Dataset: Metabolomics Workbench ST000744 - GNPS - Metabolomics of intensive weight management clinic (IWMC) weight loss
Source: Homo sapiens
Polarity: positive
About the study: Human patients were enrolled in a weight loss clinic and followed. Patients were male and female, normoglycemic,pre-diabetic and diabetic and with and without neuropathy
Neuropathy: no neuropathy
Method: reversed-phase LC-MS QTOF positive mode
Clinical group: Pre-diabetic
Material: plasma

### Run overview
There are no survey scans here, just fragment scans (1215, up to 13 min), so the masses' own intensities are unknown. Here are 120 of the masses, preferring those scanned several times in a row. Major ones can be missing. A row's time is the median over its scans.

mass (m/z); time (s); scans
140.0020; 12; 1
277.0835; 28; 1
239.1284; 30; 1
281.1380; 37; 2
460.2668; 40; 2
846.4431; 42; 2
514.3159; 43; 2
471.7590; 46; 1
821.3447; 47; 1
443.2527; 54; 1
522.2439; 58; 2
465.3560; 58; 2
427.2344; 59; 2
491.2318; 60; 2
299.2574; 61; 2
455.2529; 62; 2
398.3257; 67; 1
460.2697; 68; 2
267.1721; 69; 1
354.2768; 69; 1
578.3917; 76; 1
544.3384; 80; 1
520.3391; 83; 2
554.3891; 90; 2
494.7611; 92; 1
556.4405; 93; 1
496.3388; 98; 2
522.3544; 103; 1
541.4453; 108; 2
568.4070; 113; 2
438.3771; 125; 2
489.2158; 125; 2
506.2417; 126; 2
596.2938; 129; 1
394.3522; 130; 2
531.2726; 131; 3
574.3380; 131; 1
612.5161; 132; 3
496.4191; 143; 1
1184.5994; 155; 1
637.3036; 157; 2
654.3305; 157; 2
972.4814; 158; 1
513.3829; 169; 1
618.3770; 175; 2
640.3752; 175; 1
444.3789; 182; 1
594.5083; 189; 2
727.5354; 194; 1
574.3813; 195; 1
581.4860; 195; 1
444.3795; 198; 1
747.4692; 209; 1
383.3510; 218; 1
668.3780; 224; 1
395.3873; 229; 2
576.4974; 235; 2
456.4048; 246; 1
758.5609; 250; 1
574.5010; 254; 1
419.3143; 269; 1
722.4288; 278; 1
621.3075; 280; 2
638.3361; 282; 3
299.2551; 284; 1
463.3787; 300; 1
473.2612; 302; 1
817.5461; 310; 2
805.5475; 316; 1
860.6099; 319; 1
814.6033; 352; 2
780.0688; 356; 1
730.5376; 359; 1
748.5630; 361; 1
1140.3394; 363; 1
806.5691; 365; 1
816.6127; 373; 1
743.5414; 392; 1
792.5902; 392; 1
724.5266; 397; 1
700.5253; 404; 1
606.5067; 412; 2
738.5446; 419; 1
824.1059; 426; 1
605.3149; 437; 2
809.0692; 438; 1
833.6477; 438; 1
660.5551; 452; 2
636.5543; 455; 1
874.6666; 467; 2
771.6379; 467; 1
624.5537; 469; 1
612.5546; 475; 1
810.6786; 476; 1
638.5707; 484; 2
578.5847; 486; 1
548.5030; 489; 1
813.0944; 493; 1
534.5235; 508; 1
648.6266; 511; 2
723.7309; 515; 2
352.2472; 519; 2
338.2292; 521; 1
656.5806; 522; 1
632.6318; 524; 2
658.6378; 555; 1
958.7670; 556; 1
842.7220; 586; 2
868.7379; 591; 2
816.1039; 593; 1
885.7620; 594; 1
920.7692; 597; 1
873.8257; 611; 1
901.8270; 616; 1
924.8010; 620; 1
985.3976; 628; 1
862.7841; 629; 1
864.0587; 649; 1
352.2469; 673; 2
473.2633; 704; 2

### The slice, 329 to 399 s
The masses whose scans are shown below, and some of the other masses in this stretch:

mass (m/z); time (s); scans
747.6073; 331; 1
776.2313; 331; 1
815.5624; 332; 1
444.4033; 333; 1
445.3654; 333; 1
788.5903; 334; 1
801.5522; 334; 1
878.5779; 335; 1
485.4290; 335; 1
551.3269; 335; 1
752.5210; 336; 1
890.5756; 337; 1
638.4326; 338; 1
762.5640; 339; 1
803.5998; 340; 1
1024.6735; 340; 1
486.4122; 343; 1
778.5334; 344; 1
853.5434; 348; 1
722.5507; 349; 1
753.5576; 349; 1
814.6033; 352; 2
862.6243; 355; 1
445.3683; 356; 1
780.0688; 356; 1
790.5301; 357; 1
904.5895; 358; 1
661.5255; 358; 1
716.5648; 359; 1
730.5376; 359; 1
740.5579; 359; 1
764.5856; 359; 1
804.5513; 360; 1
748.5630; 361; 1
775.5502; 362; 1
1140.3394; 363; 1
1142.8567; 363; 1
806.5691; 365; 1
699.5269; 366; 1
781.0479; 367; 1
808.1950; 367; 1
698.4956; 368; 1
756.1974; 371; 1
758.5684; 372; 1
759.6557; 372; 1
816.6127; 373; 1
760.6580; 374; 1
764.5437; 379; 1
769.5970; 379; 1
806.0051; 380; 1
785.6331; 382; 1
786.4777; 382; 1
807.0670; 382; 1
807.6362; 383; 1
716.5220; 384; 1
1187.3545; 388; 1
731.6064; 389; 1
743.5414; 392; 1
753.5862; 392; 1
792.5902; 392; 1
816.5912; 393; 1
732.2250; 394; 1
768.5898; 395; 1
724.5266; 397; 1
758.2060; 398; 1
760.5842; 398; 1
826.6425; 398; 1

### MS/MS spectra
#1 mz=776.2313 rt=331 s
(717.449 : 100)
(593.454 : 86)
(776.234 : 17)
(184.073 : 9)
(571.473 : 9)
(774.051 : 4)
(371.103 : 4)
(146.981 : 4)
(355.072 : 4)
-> Reads as siloxane background ion. This scan alone may not settle the call.

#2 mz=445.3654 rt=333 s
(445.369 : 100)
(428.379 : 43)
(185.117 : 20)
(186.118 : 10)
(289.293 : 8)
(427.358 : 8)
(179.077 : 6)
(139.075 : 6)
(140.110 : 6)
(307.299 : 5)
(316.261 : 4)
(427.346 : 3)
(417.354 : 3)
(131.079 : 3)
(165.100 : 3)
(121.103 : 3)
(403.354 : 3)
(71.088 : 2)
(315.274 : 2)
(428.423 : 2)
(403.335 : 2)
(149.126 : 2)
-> Best ion formula, uncertain: C29H49O3+. This scan alone may not settle the call.

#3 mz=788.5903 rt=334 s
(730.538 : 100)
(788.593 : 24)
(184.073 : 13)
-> Best ion formula, uncertain: C42H83N3O8P+.
Chance of each structure for C42H82N3O8P [M+H]+: CCCCCCCCCCCCCCCC(=O)OCC(COP(=O)([O-])OCC[N+](C)(C)C)OC(=O)CCCCCCCCCCCCC1(CCCC)N=N1 (0.14); CCCCCCCCCCCCCCCCCC(=O)OCC(COP(=O)([O-])OCC[N+](C)(C)C)OC(=O)CCCCCCCCCCC1(CCCC)N=N1 (0.05); CCCCCCCCCCCCCCCCCC(=O)OCC(COP(=O)([O-])OCC[N+](C)(C)C)OC(=O)CCCCC1(CCCCCCCCCC)N=N1 (0.03); other (0.78)
Peak assignments: m/z 788.593 C42H83N3O8P+ precursor; m/z 730.538 C40H77NO8P+ (loss of C2H6N2); m/z 184.073 C5H15NO4P+

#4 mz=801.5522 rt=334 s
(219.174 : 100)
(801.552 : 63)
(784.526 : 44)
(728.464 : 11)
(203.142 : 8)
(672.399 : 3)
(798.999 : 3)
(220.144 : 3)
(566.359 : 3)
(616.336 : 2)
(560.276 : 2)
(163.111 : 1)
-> [M+NH4]+ of C48H69N3O6; best candidate, uncertain: Irganox 3114, CC(C)(C)c1cc(Cn2c(=O)n(Cc3cc(C(C)(C)C)c(O)c(C(C)(C)C)c3)c(=O)n(Cc3cc(C(C)(C)C)c(O)c(C(C)(C)C)c3)c2=O)cc(C(C)(C)C)c1O. Likely class: Benzene and substituted derivatives.
Chance of each structure for C48H69N3O6 [M+NH4]+: Irganox 3114, CC(C)(C)c1cc(Cn2c(=O)n(Cc3cc(C(C)(C)C)c(O)c(C(C)(C)C)c3)c(=O)n(Cc3cc(C(C)(C)C)c(O)c(C(C)(C)C)c3)c2=O)cc(C(C)(C)C)c1O (0.66); other (0.34)
Peak assignments: m/z 801.552 C48H73N4O6+ precursor; m/z 784.526 C48H70N3O6+ (loss of NH3); m/z 728.464 C44H62N3O6+ (loss of C4H11N); m/z 219.174 C15H23O+; m/z 203.142 C14H19O+

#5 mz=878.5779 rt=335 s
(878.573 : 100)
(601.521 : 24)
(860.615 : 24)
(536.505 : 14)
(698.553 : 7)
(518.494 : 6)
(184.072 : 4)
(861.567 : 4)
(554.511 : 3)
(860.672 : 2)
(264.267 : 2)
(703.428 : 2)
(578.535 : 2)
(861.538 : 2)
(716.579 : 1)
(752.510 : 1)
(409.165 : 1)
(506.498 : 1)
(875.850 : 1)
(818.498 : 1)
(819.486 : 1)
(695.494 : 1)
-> Ion formula C45H85NO13P+; adduct and structure open. Likely class: Glycerophospholipids.
Peak assignments: m/z 878.573 C45H85NO13P+ precursor; m/z 752.510 C38H75NO11P+; m/z 698.553 C40H76NO8+; m/z 601.521 C39H69O4+; m/z 554.511 C34H68NO4+; m/z 536.505 C34H66NO3+; m/z 518.494 C34H64NO2+; m/z 409.165 C24H25O6+; m/z 264.267 C18H34N+

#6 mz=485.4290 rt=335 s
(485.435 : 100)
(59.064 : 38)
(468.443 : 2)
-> Best ion formula, uncertain: C28H57N2O4+. This ion alone may not settle the call.

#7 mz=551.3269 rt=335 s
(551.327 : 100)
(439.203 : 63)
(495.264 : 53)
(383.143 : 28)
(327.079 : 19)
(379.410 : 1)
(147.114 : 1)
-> [M+H]+ of C34H47O4P; best candidate, uncertain: bis(2,4-ditert-butylphenyl) phenyl phosphate, CC(C)(C)c1ccc(OP(=O)(Oc2ccccc2)Oc2ccc(C(C)(C)C)cc2C(C)(C)C)c(C(C)(C)C)c1. Likely class: Organic phosphoric acids and derivatives.
Chance of each structure for C34H47O4P [M+H]+: bis(2,4-ditert-butylphenyl) phenyl phosphate, CC(C)(C)c1ccc(OP(=O)(Oc2ccccc2)Oc2ccc(C(C)(C)C)cc2C(C)(C)C)c(C(C)(C)C)c1 (0.55); other (0.45)
Peak assignments: m/z 551.327 C34H48O4P+ precursor; m/z 495.264 C30H40O4P+ (loss of C4H8); m/z 439.203 C26H32O4P+; m/z 327.079 C18H16O4P+

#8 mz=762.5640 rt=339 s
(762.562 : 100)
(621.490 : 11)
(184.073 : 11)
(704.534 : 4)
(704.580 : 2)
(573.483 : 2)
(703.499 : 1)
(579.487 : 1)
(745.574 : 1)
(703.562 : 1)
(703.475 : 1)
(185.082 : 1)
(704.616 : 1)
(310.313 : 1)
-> Best ion formula, uncertain: C41H81NO9P+.

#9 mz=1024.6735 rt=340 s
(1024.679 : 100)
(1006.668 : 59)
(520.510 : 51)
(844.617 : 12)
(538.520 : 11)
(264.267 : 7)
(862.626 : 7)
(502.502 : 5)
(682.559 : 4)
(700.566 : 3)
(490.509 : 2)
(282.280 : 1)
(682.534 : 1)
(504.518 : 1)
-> C52H98NO18+; most likely C52H97NO18 as [M+H]+. No structure assigned. Likely class: Sphingolipids.
Chance of each structure for C52H97NO18 [M+H]+: CCCCCCCCCCCCCC=CC(O)C(COC1OC(CO)C(OC2OC(CO)C(OC3OC(CO)C(O)C(O)C3O)C(O)C2O)C(O)C1O)NC(=O)CCCCCCCCCCCCCCC (0.27); iGb3Cer d18:1/16:0, CCCCCCCCCCCCCC=CC(O)C(COC1OC(CO)C(OC2OC(CO)C(O)C(OC3OC(CO)C(O)C(O)C3O)C2O)C(O)C1O)NC(=O)CCCCCCCCCCCCCCC (0.07); CCCCCCCCCCCCCC=CC(O)C(COC1OC(COC2OC(COC3OC(CO)C(O)C(O)C3O)C(O)C(O)C2O)C(O)C(O)C1O)NC(=O)CCCCCCCCCCCCCCC (0.04); other (0.62)
Peak assignments: m/z 1024.679 C52H98NO18+ precursor; m/z 1006.668 C52H96NO17+ (loss of H2O); m/z 862.626 C46H88NO13+; m/z 844.617 C46H86NO12+; m/z 682.559 C40H76NO7+; m/z 264.267 C18H34N+

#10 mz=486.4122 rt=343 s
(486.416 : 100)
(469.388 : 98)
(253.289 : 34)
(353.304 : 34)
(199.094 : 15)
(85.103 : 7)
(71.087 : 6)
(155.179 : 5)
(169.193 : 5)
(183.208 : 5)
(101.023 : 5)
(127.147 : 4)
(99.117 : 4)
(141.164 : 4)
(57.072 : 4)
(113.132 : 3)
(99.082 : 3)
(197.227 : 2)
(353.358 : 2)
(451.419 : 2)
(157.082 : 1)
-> C28H56NO5+; most likely C28H52O5 as [M+NH4]+. No structure assigned.
Peak assignments: m/z 486.416 C28H56NO5+ precursor; m/z 469.388 C28H53O5+ (loss of NH3); m/z 353.304 C22H41O3+; m/z 253.289 C18H37+; m/z 155.179 C11H23+; m/z 141.164 C10H21+; m/z 101.023 C4H5O3+; m/z 99.117 C7H15+

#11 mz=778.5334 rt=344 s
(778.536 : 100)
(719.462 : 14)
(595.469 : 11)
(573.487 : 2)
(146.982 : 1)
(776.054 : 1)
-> Best ion formula, uncertain: C42H78NNaO8P+.
Peak assignments: m/z 778.536 C42H78NNaO8P+ precursor; m/z 719.462 C39H69NaO8P+ (loss of C3H9N); m/z 146.982 C2H5NaO4P+

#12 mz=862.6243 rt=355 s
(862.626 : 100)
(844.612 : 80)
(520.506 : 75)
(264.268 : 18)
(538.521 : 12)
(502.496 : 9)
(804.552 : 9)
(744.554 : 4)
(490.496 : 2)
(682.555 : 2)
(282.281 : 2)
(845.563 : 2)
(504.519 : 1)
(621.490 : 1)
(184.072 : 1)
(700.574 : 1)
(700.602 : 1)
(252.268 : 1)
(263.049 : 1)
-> Tentatively the lipid Hex2Cer 34:1;O2 (C46H87NO13, [M+H]+).
Peak assignments: m/z 862.626 C46H88NO13+ precursor; m/z 844.612 C46H86NO12+ (loss of H2O); m/z 538.521 C34H68NO3+; m/z 520.506 C34H66NO2+; m/z 502.496 C34H64NO+; m/z 264.268 C18H34N+

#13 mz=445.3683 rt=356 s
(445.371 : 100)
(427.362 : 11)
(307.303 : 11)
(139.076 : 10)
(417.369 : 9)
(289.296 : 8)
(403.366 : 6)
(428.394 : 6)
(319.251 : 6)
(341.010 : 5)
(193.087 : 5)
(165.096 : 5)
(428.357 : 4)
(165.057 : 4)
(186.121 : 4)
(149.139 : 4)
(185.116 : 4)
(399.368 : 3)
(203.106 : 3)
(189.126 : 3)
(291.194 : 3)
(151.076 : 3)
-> Fragments with one fitting formula: 149.139 C5H17N4O+. No confident formula. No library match.

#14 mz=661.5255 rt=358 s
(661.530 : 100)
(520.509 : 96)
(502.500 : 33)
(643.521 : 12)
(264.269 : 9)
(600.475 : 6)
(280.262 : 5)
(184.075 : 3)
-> Likely the lipid PE-Cer 34:1;O2 (C36H73N2O6P, [M+H]+).
Peak assignments: m/z 661.530 C36H74N2O6P+ precursor; m/z 600.475 C34H67NO5P+ (loss of C2H7NO); m/z 520.509 C34H66NO2+; m/z 502.500 C34H64NO+; m/z 280.262 C18H34NO+; m/z 264.269 C18H34N+

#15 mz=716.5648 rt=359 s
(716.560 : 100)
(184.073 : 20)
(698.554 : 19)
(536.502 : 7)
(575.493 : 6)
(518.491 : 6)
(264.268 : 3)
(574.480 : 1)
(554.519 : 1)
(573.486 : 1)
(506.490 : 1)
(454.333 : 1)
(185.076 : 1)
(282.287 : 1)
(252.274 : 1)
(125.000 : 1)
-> Mass differences fit H2O to 698.554, C6H12O6 to 536.502. No confident formula. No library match.

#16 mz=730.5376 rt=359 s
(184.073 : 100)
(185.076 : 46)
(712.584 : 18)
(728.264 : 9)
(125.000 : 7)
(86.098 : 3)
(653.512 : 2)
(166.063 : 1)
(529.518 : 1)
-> [M+H]+ of PC 32:2, C40H76NO8P (rule-based lipid annotation). Sum composition; the individual chains are not resolved.
Peak assignments: m/z 184.073 C5H15NO4P+; m/z 125.000 C2H6O4P+

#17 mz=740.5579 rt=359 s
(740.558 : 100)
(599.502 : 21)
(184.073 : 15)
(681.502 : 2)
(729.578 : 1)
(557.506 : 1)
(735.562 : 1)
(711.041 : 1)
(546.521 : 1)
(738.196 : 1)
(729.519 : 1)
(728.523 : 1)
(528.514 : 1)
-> Level 3: PC O-34:4 | C42H78NO7P | [M+H]+.
Peak assignments: m/z 740.558 C42H79NO7P+ precursor; m/z 599.502 C39H67O4+; m/z 184.073 C5H15NO4P+

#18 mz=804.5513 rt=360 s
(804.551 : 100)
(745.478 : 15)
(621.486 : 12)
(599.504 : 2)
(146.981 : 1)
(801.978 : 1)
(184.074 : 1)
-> C44H80NNaO8P+; most likely C44H80NO8P as [M+Na]+. No structure assigned. Likely class: Glycerophospholipids.
Peak assignments: m/z 804.551 C44H80NNaO8P+ precursor; m/z 745.478 C41H71NaO8P+ (loss of C3H9N); m/z 146.981 C2H5NaO4P+

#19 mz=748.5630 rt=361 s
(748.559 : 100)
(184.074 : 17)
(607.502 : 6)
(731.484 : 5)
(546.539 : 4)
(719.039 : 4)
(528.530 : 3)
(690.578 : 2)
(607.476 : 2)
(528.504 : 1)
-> Likely the lipid LPC 36:5 (C44H80NO7P, [M+H-H2O]+).
Peak assignments: m/z 748.559 C44H79NO6P+ precursor; m/z 607.476 C36H66NO4P+•; m/z 184.074 C5H15NO4P+

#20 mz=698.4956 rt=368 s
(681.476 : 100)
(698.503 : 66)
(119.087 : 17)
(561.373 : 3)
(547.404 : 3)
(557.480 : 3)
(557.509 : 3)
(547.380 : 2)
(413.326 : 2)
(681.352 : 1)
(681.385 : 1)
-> Best ion formula, uncertain: C42H68NO7+.
Chance of each structure for C42H64O7 [M+NH4]+: CCCCCCCCCCCCCCCCCC(=O)OCC(O)C1OC(c2ccc(C)c(C)c2)OC2COC(c3ccc(C)c(C)c3)OC21 (0.14); other (0.86)
Peak assignments: m/z 698.503 C42H68NO7+ precursor; m/z 681.476 C42H65O7+ (loss of NH3)

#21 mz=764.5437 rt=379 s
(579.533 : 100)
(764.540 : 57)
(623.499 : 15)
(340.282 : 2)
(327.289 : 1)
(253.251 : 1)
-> phosphatidylserine; PS 34:0; C40H78NO10P; [M+H]+. Sum composition; the individual chains are not resolved.
Peak assignments: m/z 764.540 C40H79NO10P+ precursor; m/z 623.499 C34H72O7P+; m/z 579.533 C37H71O4+

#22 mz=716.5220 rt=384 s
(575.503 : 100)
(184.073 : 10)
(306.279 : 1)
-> Ion formula C39H75NO8P+; adduct and structure open. Likely class: Glycerophospholipids.
Peak assignments: m/z 575.503 C37H67O4+; m/z 184.073 C5H15NO4P+

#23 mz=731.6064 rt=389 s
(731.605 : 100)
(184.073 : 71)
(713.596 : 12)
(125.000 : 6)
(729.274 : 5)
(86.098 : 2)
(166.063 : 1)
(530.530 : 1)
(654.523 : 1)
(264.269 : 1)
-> sphingomyelin; SM 36:1;O2; C41H83N2O6P; [M+H]+. Sum composition; the individual chains are not resolved.
Peak assignments: m/z 731.605 C41H84N2O6P+ precursor; m/z 713.596 C41H82N2O5P+ (loss of H2O); m/z 184.073 C5H15NO4P+; m/z 125.000 C2H6O4P+

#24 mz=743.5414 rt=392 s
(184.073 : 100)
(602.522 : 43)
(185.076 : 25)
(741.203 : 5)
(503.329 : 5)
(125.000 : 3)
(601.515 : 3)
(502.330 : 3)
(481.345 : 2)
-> Best ion formula, uncertain: C41H77NO8P+. Likely class: Glycerophospholipids. The selected precursor is its M+1 isotope peak.

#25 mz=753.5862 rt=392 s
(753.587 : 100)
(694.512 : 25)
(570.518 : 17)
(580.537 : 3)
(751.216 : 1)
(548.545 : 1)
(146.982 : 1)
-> Appears at about the same time as scan 23, and together they fit one molecule, C41H83N2O6P, as [M+H]+ there and [M+Na]+ here. The ion is then C41H83N2NaO6P+.
Peak assignments: m/z 753.587 C41H83N2NaO6P+ precursor; m/z 694.512 C38H74NNaO6P+ (loss of C3H9N)

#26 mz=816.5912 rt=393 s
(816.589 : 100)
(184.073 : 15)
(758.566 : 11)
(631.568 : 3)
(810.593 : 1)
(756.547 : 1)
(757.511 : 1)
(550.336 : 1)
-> C48H83NO7P+; most likely C48H82NO7P as [M+H]+. No structure assigned. Likely class: Glycerophospholipids.
Peak assignments: m/z 816.589 C48H83NO7P+ precursor; m/z 631.568 C41H75O4+; m/z 184.073 C5H15NO4P+

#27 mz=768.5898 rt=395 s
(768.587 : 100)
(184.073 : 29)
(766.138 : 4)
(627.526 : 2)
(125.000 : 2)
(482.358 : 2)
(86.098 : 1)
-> ether phosphatidylcholine; PC O-36:4; C44H82NO7P; [M+H]+. Only the total of carbons and double bonds is known.
Peak assignments: m/z 768.587 C44H83NO7P+ precursor; m/z 482.358 C24H53NO6P+; m/z 184.073 C5H15NO4P+; m/z 125.000 C2H6O4P+

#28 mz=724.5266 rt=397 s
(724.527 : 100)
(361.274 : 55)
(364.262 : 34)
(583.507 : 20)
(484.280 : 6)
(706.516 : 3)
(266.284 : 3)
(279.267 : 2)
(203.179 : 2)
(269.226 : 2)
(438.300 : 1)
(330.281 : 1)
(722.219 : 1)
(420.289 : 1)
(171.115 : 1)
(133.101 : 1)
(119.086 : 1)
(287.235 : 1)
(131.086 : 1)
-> Tentatively the lipid PE O-36:5 (C41H74NO7P, [M+H]+).
Peak assignments: m/z 724.527 C41H75NO7P+ precursor; m/z 706.516 C41H73NO6P+ (loss of H2O); m/z 583.507 C39H67O3+; m/z 484.280 C25H43NO6P+; m/z 361.274 C23H37O3+; m/z 279.267 C19H35O+; m/z 266.284 C18H36N+

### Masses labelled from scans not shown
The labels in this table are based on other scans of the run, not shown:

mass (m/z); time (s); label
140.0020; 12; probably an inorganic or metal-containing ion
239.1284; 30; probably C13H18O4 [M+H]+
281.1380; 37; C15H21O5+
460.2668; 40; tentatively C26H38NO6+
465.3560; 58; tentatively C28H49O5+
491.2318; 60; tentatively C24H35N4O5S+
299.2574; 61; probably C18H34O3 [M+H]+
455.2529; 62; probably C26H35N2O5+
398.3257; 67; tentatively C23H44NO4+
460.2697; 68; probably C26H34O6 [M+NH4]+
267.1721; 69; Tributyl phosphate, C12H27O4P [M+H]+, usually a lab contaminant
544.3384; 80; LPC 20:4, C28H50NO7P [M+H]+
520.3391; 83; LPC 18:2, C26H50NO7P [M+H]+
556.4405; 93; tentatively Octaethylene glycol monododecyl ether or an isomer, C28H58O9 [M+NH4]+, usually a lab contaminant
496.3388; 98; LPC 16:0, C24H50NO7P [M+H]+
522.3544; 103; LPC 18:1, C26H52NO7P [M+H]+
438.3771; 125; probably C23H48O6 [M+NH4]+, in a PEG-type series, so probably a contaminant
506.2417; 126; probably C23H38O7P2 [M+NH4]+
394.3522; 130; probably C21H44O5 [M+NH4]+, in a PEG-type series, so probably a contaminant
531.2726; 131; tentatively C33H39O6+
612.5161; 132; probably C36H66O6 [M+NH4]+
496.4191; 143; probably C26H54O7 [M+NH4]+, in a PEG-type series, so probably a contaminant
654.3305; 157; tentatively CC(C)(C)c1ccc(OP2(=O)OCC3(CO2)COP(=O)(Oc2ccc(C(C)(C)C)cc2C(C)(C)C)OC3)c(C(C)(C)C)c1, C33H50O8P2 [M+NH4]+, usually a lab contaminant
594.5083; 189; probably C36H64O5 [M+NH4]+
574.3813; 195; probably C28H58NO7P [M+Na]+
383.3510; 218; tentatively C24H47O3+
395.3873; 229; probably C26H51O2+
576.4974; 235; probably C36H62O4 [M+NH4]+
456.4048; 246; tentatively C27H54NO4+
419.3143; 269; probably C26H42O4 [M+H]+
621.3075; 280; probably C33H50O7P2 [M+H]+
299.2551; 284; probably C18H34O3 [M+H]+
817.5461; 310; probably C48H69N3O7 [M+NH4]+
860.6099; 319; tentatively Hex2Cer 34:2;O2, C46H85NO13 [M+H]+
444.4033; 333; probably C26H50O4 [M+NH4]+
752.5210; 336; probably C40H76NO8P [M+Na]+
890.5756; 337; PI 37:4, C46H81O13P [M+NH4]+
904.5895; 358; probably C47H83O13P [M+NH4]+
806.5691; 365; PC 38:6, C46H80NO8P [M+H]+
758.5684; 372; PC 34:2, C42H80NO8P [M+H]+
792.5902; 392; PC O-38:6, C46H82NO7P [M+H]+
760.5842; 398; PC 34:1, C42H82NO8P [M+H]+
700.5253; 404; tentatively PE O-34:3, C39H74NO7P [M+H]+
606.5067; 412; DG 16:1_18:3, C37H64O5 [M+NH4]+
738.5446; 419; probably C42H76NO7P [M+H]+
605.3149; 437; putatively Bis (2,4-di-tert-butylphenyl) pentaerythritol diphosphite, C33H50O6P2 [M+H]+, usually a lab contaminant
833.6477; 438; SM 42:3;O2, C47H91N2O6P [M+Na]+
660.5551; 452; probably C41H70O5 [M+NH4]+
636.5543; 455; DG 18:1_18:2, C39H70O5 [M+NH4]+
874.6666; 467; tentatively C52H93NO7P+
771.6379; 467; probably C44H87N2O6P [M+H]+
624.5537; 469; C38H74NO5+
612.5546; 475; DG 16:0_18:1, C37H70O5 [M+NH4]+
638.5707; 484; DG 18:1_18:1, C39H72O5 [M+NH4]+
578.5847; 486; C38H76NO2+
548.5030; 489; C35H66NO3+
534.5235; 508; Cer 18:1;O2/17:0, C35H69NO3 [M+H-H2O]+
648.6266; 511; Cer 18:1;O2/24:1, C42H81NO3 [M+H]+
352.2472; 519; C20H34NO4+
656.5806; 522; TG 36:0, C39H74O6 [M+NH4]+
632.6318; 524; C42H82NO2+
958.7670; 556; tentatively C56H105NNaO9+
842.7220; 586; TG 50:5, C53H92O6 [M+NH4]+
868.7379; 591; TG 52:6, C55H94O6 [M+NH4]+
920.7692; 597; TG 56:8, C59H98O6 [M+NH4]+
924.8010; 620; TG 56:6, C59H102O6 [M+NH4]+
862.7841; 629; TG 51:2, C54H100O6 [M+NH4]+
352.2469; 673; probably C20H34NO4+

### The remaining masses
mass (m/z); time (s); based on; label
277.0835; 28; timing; probably [M+K]+ of the molecule that gives 239.1284 (C13H18O4)
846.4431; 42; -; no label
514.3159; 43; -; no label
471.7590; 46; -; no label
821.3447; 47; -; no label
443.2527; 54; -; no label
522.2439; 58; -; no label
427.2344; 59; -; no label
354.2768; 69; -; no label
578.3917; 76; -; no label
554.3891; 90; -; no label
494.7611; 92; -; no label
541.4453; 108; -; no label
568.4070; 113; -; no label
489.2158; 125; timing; probably [M+H]+ of the molecule that gives 506.2417 (C23H38O7P2)
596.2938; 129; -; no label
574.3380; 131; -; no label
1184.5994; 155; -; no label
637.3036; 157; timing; probably [M+H]+ of the molecule that gives 654.3305 (C33H50O8P2), usually a lab contaminant
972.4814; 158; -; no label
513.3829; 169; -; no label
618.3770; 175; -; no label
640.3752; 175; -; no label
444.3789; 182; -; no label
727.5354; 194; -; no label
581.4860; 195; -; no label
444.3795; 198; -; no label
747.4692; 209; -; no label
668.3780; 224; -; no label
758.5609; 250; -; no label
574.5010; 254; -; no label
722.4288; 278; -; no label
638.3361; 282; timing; probably [M+NH4]+ of the molecule that gives 621.3075 (C33H50O7P2)
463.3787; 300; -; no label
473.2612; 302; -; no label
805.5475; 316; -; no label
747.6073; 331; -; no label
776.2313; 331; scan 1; probably a siloxane background ion
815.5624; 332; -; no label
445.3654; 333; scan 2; tentatively C29H49O3+
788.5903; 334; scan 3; tentatively C42H83N3O8P+
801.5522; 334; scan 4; tentatively Irganox 3114, C48H69N3O6 [M+NH4]+, usually a lab contaminant
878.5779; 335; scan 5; C45H85NO13P+
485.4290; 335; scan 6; tentatively C28H57N2O4+
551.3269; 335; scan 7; tentatively bis(2,4-ditert-butylphenyl) phenyl phosphate, C34H47O4P [M+H]+, usually a lab contaminant
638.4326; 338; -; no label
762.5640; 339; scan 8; tentatively C41H81NO9P+
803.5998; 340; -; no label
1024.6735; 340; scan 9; probably C52H97NO18 [M+H]+
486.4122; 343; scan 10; probably C28H52O5 [M+NH4]+
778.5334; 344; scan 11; tentatively C42H78NNaO8P+
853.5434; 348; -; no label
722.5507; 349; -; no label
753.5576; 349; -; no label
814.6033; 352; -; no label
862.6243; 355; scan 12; tentatively Hex2Cer 34:1;O2, C46H87NO13 [M+H]+
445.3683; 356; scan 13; no label
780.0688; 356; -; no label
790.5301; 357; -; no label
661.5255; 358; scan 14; likely PE-Cer 34:1;O2, C36H73N2O6P [M+H]+
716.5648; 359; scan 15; no label
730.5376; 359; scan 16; PC 32:2, C40H76NO8P [M+H]+
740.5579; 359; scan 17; PC O-34:4, C42H78NO7P [M+H]+
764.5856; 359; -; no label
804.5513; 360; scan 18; probably C44H80NO8P [M+Na]+
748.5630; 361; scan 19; likely LPC 36:5, C44H80NO7P [M+H-H2O]+
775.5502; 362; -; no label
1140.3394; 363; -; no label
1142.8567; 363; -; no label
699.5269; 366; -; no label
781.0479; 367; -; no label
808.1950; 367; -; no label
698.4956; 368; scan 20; tentatively C42H68NO7+
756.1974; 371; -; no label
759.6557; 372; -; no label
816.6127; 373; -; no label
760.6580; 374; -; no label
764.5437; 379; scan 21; PS 34:0, C40H78NO10P [M+H]+
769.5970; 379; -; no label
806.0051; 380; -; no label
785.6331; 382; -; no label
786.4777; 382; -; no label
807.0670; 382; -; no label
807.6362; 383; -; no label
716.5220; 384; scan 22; C39H75NO8P+
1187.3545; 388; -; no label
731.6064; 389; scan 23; SM 36:1;O2, C41H83N2O6P [M+H]+
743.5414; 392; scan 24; perhaps an isotope peak of C41H77NO8P+
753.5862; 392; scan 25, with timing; probably [M+Na]+ of the molecule that gives 731.6064 (SM 36:1;O2)
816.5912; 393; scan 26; probably C48H82NO7P [M+H]+
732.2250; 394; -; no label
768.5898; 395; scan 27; PC O-36:4, C44H82NO7P [M+H]+
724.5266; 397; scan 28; tentatively PE O-36:5, C41H74NO7P [M+H]+
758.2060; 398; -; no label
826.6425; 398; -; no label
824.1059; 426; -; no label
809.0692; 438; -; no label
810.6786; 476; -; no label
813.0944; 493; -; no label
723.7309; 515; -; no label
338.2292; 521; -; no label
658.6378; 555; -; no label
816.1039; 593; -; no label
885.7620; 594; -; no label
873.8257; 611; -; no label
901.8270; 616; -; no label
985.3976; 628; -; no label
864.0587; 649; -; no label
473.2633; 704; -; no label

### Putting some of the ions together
- At 30 s, 2 masses probably come from one molecule, C13H18O4: 239.1284 [M+H]+ and 277.0835 [M+K]+.
- At 126 s, 2 masses probably come from one molecule, C23H38O7P2: 506.2417 [M+NH4]+ and 489.2158 [M+H]+.
- At 157 s, 2 masses probably come from one molecule, tentatively CC(C)(C)c1ccc(OP2(=O)OCC3(CO2)COP(=O)(Oc2ccc(C(C)(C)C)cc2C(C)(C)C)OC3)c(C(C)(C)C)c1 (C33H50O8P2), usually a lab contaminant: 654.3305 [M+NH4]+ and 637.3036 [M+H]+.
- At 280 s, 2 masses probably come from one molecule, C33H50O7P2: 621.3075 [M+H]+ and 638.3361 [M+NH4]+.
- At 389 s, 2 masses probably come from one molecule, SM 36:1;O2 (C41H83N2O6P): 731.6064 [M+H]+ and 753.5862 [M+Na]+.